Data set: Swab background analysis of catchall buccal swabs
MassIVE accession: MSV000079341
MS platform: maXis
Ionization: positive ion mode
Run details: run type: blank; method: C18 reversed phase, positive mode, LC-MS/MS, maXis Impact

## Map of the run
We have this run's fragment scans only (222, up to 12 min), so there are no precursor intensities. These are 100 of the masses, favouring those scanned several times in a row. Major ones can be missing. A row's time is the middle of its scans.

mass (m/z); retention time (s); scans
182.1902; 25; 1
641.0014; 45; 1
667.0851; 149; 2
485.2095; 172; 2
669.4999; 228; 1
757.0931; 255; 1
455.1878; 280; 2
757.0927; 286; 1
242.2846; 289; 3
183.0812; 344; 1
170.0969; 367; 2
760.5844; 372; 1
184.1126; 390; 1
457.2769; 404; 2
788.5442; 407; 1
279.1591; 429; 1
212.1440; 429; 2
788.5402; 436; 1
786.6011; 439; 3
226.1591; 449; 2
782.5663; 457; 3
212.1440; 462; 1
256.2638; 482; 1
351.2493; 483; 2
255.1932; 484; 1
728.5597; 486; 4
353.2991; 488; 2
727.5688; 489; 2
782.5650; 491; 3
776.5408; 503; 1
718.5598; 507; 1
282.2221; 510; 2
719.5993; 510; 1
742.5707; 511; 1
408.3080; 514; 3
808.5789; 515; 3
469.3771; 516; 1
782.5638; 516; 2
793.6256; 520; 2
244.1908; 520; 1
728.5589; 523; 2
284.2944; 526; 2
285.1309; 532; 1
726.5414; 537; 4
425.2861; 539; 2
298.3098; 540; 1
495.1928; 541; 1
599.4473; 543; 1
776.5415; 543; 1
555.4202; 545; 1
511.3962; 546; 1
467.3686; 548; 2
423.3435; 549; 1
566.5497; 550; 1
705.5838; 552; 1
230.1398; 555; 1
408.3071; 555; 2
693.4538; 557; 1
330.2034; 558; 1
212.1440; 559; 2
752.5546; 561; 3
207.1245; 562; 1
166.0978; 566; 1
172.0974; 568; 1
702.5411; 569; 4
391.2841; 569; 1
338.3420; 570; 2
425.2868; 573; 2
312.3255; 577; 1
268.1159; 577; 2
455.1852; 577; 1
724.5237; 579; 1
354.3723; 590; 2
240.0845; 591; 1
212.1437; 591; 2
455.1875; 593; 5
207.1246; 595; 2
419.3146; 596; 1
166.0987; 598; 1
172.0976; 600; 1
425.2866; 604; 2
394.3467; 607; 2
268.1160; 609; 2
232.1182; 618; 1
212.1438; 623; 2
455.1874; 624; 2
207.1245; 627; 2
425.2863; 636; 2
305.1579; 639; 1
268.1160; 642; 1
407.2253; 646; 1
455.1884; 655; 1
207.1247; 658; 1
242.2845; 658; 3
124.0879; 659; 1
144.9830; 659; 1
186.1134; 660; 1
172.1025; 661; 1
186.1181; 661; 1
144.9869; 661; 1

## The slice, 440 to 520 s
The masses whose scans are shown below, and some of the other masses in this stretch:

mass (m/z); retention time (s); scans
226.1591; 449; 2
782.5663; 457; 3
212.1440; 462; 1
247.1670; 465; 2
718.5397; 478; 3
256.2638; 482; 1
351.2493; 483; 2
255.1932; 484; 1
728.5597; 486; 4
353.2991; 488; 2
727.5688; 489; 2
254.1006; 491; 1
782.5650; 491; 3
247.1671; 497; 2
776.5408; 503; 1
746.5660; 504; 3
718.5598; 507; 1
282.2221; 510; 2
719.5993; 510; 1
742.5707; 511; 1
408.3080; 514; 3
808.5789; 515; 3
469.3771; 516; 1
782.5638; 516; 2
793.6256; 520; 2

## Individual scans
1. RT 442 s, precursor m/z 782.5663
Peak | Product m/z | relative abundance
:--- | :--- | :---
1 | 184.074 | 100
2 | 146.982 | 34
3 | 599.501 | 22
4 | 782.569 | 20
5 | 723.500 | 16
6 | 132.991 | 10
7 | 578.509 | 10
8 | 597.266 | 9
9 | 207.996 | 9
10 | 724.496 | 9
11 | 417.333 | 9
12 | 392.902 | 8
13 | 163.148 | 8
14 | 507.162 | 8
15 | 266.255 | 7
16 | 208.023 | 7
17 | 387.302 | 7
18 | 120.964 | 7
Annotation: Likely the lipid PC 36:4 (C44H80NO8P, [M+H]+). (p = 0.73).
Assigned peaks: 163.148 = C12H19+; 723.500 = C41H72O8P+ (loss of C3H9N); 724.496 = C40H71NO8P+ (loss of C4H10); 782.569 = C44H81NO8P+ precursor

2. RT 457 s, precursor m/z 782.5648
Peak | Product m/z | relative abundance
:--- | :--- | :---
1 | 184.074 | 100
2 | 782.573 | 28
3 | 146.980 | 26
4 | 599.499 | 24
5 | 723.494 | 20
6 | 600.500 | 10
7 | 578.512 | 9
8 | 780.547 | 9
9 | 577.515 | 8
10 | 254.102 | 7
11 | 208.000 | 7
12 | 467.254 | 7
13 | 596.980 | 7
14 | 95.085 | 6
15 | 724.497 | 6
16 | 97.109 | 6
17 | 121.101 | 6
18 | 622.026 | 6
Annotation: Ion formula probably C42H82NNaO8P+. (p = 0.86). Class: Glycerophospholipids.
Assigned peaks: 121.101 = C9H13+; 467.254 = C23H41NaO6P+; 723.494 = C39H73NaO8P+ (loss of C3H9N); 782.573 = C42H82NNaO8P+ precursor

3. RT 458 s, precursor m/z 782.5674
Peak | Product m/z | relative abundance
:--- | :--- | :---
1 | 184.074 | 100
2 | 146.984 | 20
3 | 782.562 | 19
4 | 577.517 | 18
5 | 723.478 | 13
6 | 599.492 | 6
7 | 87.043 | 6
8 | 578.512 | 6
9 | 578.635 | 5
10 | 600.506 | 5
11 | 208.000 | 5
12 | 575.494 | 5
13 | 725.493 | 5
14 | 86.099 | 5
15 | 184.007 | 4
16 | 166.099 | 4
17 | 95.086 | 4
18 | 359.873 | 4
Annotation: Tentatively the lipid PC 36:4 (C44H80NO8P, [M+H]+). (p = 0.69).
Assigned peaks: 87.043 = C4H7O2+; 95.086 = C7H11+; 146.984 = C4H4O4P+; 184.074 = C5H15NO4P+; 208.000 = C5H7NO6P+; 782.562 = C44H81NO8P+ precursor

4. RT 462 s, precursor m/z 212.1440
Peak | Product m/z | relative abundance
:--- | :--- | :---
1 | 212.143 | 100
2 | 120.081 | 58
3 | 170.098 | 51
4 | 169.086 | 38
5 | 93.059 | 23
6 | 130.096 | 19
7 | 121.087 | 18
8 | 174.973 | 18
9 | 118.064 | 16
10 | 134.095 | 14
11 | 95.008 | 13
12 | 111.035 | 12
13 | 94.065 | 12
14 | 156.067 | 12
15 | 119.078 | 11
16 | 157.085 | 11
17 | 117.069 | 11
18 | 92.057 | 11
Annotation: Ion C15H18N+, likely [M+H]+ of C15H17N; structure open.

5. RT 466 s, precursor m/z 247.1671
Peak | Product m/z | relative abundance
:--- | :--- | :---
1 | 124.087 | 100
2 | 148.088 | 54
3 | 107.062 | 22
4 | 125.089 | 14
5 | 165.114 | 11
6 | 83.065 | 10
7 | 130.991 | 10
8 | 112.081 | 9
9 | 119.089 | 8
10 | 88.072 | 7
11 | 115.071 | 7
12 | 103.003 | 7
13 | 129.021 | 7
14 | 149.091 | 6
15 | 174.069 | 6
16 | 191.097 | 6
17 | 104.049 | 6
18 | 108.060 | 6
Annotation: Ion formula probably C16H23O2+. This scan alone may not settle the call. (p = 0.88)

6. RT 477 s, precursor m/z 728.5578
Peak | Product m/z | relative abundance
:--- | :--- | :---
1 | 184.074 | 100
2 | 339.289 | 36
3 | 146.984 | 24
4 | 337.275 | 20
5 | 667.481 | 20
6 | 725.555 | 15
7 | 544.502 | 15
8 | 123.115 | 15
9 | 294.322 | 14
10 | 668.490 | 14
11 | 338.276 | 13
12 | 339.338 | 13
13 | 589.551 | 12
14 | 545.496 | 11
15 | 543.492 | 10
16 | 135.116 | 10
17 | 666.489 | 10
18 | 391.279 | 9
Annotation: Ion formula probably C41H79NO7P+. (p = 0.58).
Assigned peaks: 135.116 = C10H15+; 146.984 = C4H4O4P+; 337.275 = C21H37O3+; 339.289 = C21H39O3+; 545.496 = C36H65O3+ (loss of C5H14NO4P); 666.489 = C38H69NO6P+

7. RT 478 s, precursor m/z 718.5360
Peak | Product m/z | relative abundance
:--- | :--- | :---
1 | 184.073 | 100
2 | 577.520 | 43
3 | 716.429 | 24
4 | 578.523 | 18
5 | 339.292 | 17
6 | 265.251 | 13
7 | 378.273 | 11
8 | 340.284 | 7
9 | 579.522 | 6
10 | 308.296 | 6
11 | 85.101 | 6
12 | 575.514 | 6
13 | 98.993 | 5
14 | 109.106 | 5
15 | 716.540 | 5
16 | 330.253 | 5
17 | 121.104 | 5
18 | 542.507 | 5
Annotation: Ion formula C39H77NO8P+; adduct and structure open. (p = 0.97).
Assigned peaks: 85.101 = C6H13+; 184.073 = C5H15NO4P+; 265.251 = C18H33O+; 308.296 = C20H38NO+; 339.292 = C21H39O3+; 340.284 = C20H38NO3+; 575.514 = C34H72O4P+ (loss of C5H5NO4); 577.520 = C37H69O4+ (loss of C2H8NO4P)

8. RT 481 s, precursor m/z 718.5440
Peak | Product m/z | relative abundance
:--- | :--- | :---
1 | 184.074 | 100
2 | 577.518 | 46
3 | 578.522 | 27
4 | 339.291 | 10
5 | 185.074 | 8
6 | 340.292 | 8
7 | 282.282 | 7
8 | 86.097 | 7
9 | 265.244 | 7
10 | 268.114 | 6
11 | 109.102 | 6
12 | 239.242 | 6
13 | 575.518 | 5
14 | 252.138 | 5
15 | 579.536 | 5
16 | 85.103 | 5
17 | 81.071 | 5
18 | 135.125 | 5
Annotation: Ion formula probably C39H77NO8P+. (p = 0.87).
Assigned peaks: 81.071 = C6H9+; 85.103 = C6H13+; 86.097 = C5H12N+; 109.102 = C8H13+; 184.074 = C5H15NO4P+; 282.282 = C18H36NO+; 339.291 = C21H39O3+; 575.518 = C34H72O4P+ (loss of C5H5NO4); 577.518 = C37H69O4+ (loss of C2H8NO4P); 578.522 = C33H73NO4P+ (loss of C6H4O4); 579.536 = C37H71O4+ (loss of C2H6NO4P)

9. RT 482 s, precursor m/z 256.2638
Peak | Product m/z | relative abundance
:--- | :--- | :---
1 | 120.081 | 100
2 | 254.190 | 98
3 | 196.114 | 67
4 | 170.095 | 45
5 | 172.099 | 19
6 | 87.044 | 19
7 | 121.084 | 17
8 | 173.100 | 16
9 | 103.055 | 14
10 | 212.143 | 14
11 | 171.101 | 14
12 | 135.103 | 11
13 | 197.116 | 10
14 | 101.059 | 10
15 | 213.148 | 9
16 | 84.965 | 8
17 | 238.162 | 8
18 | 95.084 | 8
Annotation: Unassigned.

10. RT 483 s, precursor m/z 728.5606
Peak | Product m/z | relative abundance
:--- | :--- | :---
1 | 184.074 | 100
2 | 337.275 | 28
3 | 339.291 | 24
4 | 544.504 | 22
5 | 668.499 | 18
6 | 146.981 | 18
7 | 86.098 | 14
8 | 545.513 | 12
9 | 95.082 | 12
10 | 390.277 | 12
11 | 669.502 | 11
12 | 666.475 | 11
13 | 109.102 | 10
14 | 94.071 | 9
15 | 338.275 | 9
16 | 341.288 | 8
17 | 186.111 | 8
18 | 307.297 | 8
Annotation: Ion formula probably C41H79NO7P+. This scan alone may not settle the call. (p = 0.70).
Assigned peaks: 86.098 = C5H12N+; 109.102 = C8H13+; 186.111 = C9H16NO3+; 307.297 = C21H39O+; 337.275 = C21H37O3+; 339.291 = C21H39O3+; 341.288 = C24H37O+; 668.499 = C38H71NO6P+ (loss of C3H8O)

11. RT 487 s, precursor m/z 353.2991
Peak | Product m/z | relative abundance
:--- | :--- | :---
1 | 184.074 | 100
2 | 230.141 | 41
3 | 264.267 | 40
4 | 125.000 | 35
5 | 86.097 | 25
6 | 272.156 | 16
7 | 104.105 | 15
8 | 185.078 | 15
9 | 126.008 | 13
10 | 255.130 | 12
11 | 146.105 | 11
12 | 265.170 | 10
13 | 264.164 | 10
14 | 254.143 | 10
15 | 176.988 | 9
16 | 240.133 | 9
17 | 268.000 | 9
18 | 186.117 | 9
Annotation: Small ions: 104.105 C5H14NO+, 86.097 C5H12N+.

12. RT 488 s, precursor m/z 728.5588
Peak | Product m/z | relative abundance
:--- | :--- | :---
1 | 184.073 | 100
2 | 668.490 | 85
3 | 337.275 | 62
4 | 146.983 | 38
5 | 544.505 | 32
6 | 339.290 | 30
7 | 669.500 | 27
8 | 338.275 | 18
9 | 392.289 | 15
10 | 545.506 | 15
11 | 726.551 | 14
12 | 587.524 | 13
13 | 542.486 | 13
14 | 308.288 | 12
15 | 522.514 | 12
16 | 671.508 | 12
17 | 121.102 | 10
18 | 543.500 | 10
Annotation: Ion formula probably C41H79NO7P+. (p = 0.58). Class: Glycerophospholipids.
Assigned peaks: 121.102 = C9H13+; 146.983 = C4H4O4P+; 184.073 = C5H15NO4P+; 337.275 = C21H37O3+; 339.290 = C21H39O3+; 392.289 = C20H43NO4P+; 671.508 = C38H72O7P+ (loss of C3H7N)

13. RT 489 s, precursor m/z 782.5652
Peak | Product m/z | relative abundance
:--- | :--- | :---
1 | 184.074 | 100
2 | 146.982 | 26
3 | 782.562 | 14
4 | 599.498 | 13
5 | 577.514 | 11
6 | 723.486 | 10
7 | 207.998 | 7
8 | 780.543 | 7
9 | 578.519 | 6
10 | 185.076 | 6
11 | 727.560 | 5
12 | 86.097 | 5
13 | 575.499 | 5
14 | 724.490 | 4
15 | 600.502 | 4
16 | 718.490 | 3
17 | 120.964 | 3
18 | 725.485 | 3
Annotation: Ion formula C42H82NNaO8P+; adduct and structure open. (p = 0.97).
Assigned peaks: 86.097 = C5H12N+; 146.982 = C2H5NaO4P+; 207.998 = C3H8NNaO6P+; 782.562 = C42H82NNaO8P+ precursor

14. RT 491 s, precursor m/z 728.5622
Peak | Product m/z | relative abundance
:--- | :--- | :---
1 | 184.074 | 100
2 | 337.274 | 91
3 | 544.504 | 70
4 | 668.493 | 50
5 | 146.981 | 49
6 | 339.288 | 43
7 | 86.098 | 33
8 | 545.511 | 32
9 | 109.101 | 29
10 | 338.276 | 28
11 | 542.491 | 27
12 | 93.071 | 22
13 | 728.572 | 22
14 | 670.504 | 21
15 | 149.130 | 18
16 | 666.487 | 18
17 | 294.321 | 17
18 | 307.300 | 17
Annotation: Ion formula probably C41H79NO7P+. (p = 0.58).
Assigned peaks: 86.098 = C5H12N+; 93.071 = C7H9+; 109.101 = C8H13+; 307.300 = C21H39O+; 337.274 = C21H37O3+; 339.288 = C21H39O3+; 542.491 = C36H64NO2+; 666.487 = C38H69NO6P+

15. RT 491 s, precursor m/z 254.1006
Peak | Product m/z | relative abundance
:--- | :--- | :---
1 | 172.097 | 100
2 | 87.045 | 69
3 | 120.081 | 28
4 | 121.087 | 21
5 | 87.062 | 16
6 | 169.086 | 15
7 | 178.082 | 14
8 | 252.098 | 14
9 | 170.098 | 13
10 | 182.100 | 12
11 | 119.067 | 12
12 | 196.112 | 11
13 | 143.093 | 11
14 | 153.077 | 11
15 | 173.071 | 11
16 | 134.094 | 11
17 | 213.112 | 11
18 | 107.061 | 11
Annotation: Small ions: 87.045 C4H7O2+. Ranked ion formulas (unconfirmed): C12H16NO5+, score 0.45.

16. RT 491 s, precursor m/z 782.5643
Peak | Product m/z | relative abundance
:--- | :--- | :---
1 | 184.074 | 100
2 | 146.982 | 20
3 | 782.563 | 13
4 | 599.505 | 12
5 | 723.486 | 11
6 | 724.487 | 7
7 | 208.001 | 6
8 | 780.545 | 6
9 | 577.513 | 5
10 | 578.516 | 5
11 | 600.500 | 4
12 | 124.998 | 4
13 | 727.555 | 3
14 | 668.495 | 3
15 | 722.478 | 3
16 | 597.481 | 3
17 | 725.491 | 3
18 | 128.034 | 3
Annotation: Ion formula C42H82NNaO8P+; adduct and structure open. (p = 0.97).
Assigned peaks: 146.982 = C2H5NaO4P+; 724.487 = C38H72NNaO8P+ (loss of C4H10); 782.563 = C42H82NNaO8P+ precursor

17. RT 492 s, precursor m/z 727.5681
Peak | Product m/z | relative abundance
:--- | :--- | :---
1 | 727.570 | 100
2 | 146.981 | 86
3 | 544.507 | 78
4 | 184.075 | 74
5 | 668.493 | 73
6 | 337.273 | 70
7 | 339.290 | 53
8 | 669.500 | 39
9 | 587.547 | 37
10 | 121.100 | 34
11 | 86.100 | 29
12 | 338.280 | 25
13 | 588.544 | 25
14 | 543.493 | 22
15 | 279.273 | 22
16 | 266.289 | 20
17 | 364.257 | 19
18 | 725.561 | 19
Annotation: Losses from the precursor: C3H9N to 668.493.

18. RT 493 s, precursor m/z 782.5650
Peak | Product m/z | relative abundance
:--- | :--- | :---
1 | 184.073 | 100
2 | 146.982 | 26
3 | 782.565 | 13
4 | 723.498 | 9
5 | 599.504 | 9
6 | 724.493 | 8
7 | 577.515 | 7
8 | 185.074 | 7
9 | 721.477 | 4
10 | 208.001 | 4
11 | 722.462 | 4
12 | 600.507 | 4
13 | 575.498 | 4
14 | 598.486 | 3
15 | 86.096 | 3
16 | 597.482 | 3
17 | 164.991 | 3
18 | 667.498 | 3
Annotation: Ion formula C42H82NNaO8P+; adduct and structure open. (p = 0.97). Class: Glycerophospholipids.
Assigned peaks: 146.982 = C2H5NaO4P+; 723.498 = C39H73NaO8P+ (loss of C3H9N); 724.493 = C38H72NNaO8P+ (loss of C4H10); 782.565 = C42H82NNaO8P+ precursor

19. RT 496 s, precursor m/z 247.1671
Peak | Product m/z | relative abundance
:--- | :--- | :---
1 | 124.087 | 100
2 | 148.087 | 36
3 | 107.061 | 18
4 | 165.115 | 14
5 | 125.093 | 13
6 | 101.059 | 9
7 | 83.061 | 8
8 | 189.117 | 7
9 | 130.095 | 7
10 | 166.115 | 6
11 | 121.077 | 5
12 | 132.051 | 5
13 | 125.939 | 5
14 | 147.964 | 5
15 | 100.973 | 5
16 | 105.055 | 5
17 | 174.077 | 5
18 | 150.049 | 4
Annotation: Ion formula probably C12H19N6+. (p = 0.74).
Assigned peaks: 83.061 = C4H7N2+ (loss of C8H12N4); 107.061 = C6H7N2+ (loss of C6H12N4); 121.077 = C7H9N2+ (loss of C5H10N4); 124.087 = C6H10N3+ (loss of C6H9N3); 148.087 = C8H10N3+ (loss of C4H9N3); 165.115 = C8H13N4+ (loss of C4H6N2); 174.077 = C8H8N5+ (loss of C4H11N)

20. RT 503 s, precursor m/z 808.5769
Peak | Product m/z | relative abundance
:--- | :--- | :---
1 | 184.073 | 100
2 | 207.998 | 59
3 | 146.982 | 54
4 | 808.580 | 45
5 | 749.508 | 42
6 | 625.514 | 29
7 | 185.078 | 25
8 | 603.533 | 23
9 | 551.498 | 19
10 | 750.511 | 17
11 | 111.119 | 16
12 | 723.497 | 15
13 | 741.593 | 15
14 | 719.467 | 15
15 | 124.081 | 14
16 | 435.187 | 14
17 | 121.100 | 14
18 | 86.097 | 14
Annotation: Ion formula probably C46H83NO8P+. (p = 0.58).
Assigned peaks: 86.097 = C5H12N+; 121.100 = C9H13+; 184.073 = C5H15NO4P+; 723.497 = C41H72O8P+ (loss of C5H11N); 749.508 = C43H74O8P+ (loss of C3H9N); 808.580 = C46H83NO8P+ precursor

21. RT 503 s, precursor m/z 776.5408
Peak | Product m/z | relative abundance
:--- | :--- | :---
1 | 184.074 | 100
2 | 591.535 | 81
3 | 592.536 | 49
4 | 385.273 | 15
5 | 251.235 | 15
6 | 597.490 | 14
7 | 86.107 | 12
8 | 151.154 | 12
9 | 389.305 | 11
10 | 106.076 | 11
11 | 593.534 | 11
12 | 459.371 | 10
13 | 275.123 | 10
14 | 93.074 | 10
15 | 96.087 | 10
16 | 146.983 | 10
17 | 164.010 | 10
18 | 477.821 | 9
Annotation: Ion C41H79NO10P+, likely [M+H]+ of C41H78NO10P; structure open. (p = 0.93). Class: Glycerophospholipids.
Assigned peaks: 146.983 = C4H4O4P+; 164.010 = C4H7NO4P+; 251.235 = C17H31O+; 389.305 = C25H41O3+; 459.371 = C26H51O6+; 591.535 = C38H71O4+ (loss of C3H8NO6P); 593.534 = C34H74O5P+ (loss of C7H5NO5)

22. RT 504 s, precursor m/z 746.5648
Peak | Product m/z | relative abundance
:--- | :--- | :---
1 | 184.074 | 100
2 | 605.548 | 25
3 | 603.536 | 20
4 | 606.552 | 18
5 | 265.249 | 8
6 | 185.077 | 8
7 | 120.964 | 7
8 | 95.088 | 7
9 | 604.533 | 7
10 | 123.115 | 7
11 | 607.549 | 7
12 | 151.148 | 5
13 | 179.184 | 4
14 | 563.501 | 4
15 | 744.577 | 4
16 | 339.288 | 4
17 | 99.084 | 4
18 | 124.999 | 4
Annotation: Ion formula probably C41H81NO8P+. (p = 0.90).
Assigned peaks: 123.115 = C9H15+; 151.148 = C11H19+; 339.288 = C21H39O3+; 603.536 = C39H71O4+; 604.533 = C38H70NO4+; 605.548 = C39H73O4+ (loss of C2H8NO4P); 607.549 = C35H76O5P+ (loss of C6H5NO3)

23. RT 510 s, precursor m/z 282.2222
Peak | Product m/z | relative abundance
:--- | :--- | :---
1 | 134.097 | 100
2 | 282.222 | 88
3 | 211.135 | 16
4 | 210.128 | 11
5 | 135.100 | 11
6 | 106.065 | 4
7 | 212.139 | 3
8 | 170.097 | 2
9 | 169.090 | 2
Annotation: Tentatively N-phenyl-4-(2,4,4-trimethylpentan-2-yl)aniline, CC(C)(C)CC(C)(C)c1ccc(Nc2ccccc2)cc1 (C20H27N, [M+H]+). (p = 0.58).
Ranked candidates for C20H27N [M+H]+: N-phenyl-4-(2,4,4-trimethylpentan-2-yl)aniline, CC(C)(C)CC(C)(C)c1ccc(Nc2ccccc2)cc1 (58%); DBDPA, CC(C)(C)c1ccc(Nc2ccc(C(C)(C)C)cc2)cc1 (10%); 4-(2-methylheptan-2-yl)-N-phenylaniline, CCCCCC(C)(C)c1ccc(Nc2ccccc2)cc1 (6%); not listed (26%)
Assigned peaks: 106.065 = C7H8N+ (loss of C13H20); 134.097 = C9H12N+ (loss of C11H16); 210.128 = C15H16N+ (loss of C5H12); 282.222 = C20H28N+ precursor

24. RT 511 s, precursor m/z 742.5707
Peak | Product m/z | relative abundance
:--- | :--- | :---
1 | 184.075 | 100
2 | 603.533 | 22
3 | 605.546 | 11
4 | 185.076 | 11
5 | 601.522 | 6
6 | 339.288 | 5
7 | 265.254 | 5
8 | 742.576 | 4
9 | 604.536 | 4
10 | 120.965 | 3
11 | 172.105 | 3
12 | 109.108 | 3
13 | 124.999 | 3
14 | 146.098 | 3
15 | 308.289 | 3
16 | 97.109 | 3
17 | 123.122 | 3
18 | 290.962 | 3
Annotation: [M+H]+ of PC O-34:3, C42H80NO7P (rule-based lipid annotation). Sum composition; the individual chains are not resolved.
Assigned peaks: 265.254 = C18H33O+; 339.288 = C21H39O3+; 601.522 = C39H69O4+; 742.576 = C42H81NO7P+ precursor

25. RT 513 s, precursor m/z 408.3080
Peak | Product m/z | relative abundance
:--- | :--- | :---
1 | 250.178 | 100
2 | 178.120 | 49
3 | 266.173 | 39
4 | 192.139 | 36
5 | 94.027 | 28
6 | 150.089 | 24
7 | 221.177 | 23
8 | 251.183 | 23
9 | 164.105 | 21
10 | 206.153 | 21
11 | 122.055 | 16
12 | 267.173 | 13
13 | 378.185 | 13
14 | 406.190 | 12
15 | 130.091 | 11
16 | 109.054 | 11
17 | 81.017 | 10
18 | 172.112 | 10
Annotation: Ranked ion formulas (unconfirmed): C24H42NO4+, score 0.34.

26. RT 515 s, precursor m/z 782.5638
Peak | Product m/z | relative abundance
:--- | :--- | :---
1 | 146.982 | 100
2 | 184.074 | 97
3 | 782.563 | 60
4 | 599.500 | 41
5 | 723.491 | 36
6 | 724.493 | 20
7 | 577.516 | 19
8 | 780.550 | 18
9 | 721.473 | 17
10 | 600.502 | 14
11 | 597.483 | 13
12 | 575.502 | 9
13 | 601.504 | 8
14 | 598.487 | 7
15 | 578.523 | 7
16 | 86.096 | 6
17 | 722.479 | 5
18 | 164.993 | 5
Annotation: Level 3: C42H82NO8P | [M+Na]+ | PC 34:1 or isomer. Only the total of carbons and double bonds is known.
Assigned peaks: 86.096 = C5H12N+; 146.982 = C2H5NaO4P+; 723.491 = C39H73NaO8P+ (loss of C3H9N); 724.493 = C38H72NNaO8P+ (loss of C4H10); 782.563 = C42H82NNaO8P+ precursor

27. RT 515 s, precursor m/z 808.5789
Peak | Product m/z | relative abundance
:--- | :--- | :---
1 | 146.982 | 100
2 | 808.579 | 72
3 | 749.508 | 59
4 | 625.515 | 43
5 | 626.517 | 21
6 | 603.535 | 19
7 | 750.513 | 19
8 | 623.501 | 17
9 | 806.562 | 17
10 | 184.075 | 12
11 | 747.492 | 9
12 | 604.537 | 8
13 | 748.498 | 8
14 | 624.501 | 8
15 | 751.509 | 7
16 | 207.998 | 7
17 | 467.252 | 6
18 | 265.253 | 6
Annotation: Ion formula C44H84NNaO8P+; adduct and structure open. (p = 0.95).
Assigned peaks: 146.982 = C2H5NaO4P+; 207.998 = C3H8NNaO6P+; 467.252 = C23H41NaO6P+; 749.508 = C41H75NaO8P+ (loss of C3H9N); 808.579 = C44H84NNaO8P+ precursor

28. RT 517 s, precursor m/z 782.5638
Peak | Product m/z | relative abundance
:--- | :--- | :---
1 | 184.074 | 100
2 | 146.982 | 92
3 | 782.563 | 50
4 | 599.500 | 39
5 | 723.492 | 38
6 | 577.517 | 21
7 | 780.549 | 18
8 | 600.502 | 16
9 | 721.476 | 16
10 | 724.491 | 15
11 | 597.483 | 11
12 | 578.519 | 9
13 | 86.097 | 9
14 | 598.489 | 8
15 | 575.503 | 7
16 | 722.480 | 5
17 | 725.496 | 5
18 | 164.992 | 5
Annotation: Tentative: PC 34:1 (C42H82NO8P, [M+Na]+). Sum composition; the individual chains are not resolved.
Assigned peaks: 86.097 = C5H12N+; 146.982 = C2H5NaO4P+; 723.492 = C39H73NaO8P+ (loss of C3H9N); 782.563 = C42H82NNaO8P+ precursor

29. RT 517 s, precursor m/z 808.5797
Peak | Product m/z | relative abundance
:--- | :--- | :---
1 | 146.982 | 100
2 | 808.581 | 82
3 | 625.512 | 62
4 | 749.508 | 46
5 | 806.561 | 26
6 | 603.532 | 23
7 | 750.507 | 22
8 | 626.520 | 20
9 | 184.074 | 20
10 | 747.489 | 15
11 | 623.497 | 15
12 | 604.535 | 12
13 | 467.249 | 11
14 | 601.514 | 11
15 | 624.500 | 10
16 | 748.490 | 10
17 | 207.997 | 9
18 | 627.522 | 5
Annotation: Ion formula probably C44H84NNaO8P+. (p = 0.52).
Assigned peaks: 146.982 = C2H5NaO4P+; 749.508 = C41H75NaO8P+ (loss of C3H9N); 750.507 = C40H74NNaO8P+ (loss of C4H10); 808.581 = C44H84NNaO8P+ precursor

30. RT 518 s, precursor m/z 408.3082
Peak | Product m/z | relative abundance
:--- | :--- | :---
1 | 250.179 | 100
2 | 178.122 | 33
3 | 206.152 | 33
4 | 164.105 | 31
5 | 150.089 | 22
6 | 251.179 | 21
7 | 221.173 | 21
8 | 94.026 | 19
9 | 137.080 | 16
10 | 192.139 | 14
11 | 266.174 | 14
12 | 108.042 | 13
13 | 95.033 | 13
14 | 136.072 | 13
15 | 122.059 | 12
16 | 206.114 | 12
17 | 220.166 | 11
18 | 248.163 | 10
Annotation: Ranked ion formulas (unconfirmed): C24H42NO4+, score 0.45.

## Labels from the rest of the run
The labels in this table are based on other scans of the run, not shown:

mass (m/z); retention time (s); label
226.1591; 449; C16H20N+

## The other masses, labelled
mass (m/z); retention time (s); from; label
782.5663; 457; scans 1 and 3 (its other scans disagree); likely PC 36:4, C44H80NO8P [M+H]+
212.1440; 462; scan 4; probably C15H17N [M+H]+
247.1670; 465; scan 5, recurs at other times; tentatively C16H23O2+ (perhaps background, or a peak's tail)
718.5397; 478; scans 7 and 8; C39H77NO8P+
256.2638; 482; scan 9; unassigned
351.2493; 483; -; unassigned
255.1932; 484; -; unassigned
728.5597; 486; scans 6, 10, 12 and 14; tentatively C41H79NO7P+
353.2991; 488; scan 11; unassigned
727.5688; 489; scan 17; unassigned
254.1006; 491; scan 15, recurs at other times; unassigned (perhaps background, or a peak's tail)
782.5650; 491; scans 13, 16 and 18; C42H82NNaO8P+
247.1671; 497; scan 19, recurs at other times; tentatively C12H19N6+ (perhaps background, or a peak's tail)
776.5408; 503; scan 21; probably C41H78NO10P [M+H]+
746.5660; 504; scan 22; tentatively C41H81NO8P+
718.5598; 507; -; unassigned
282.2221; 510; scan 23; tentatively N-phenyl-4-(2,4,4-trimethylpentan-2-yl)aniline, C20H27N [M+H]+, usually a lab contaminant
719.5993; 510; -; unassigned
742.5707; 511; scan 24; PC O-34:3, C42H80NO7P [M+H]+
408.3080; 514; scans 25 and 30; unassigned
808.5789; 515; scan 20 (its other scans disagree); tentatively C46H83NO8P+
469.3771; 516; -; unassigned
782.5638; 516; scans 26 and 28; tentatively PC 34:1 or an isomer, C42H82NO8P [M+Na]+
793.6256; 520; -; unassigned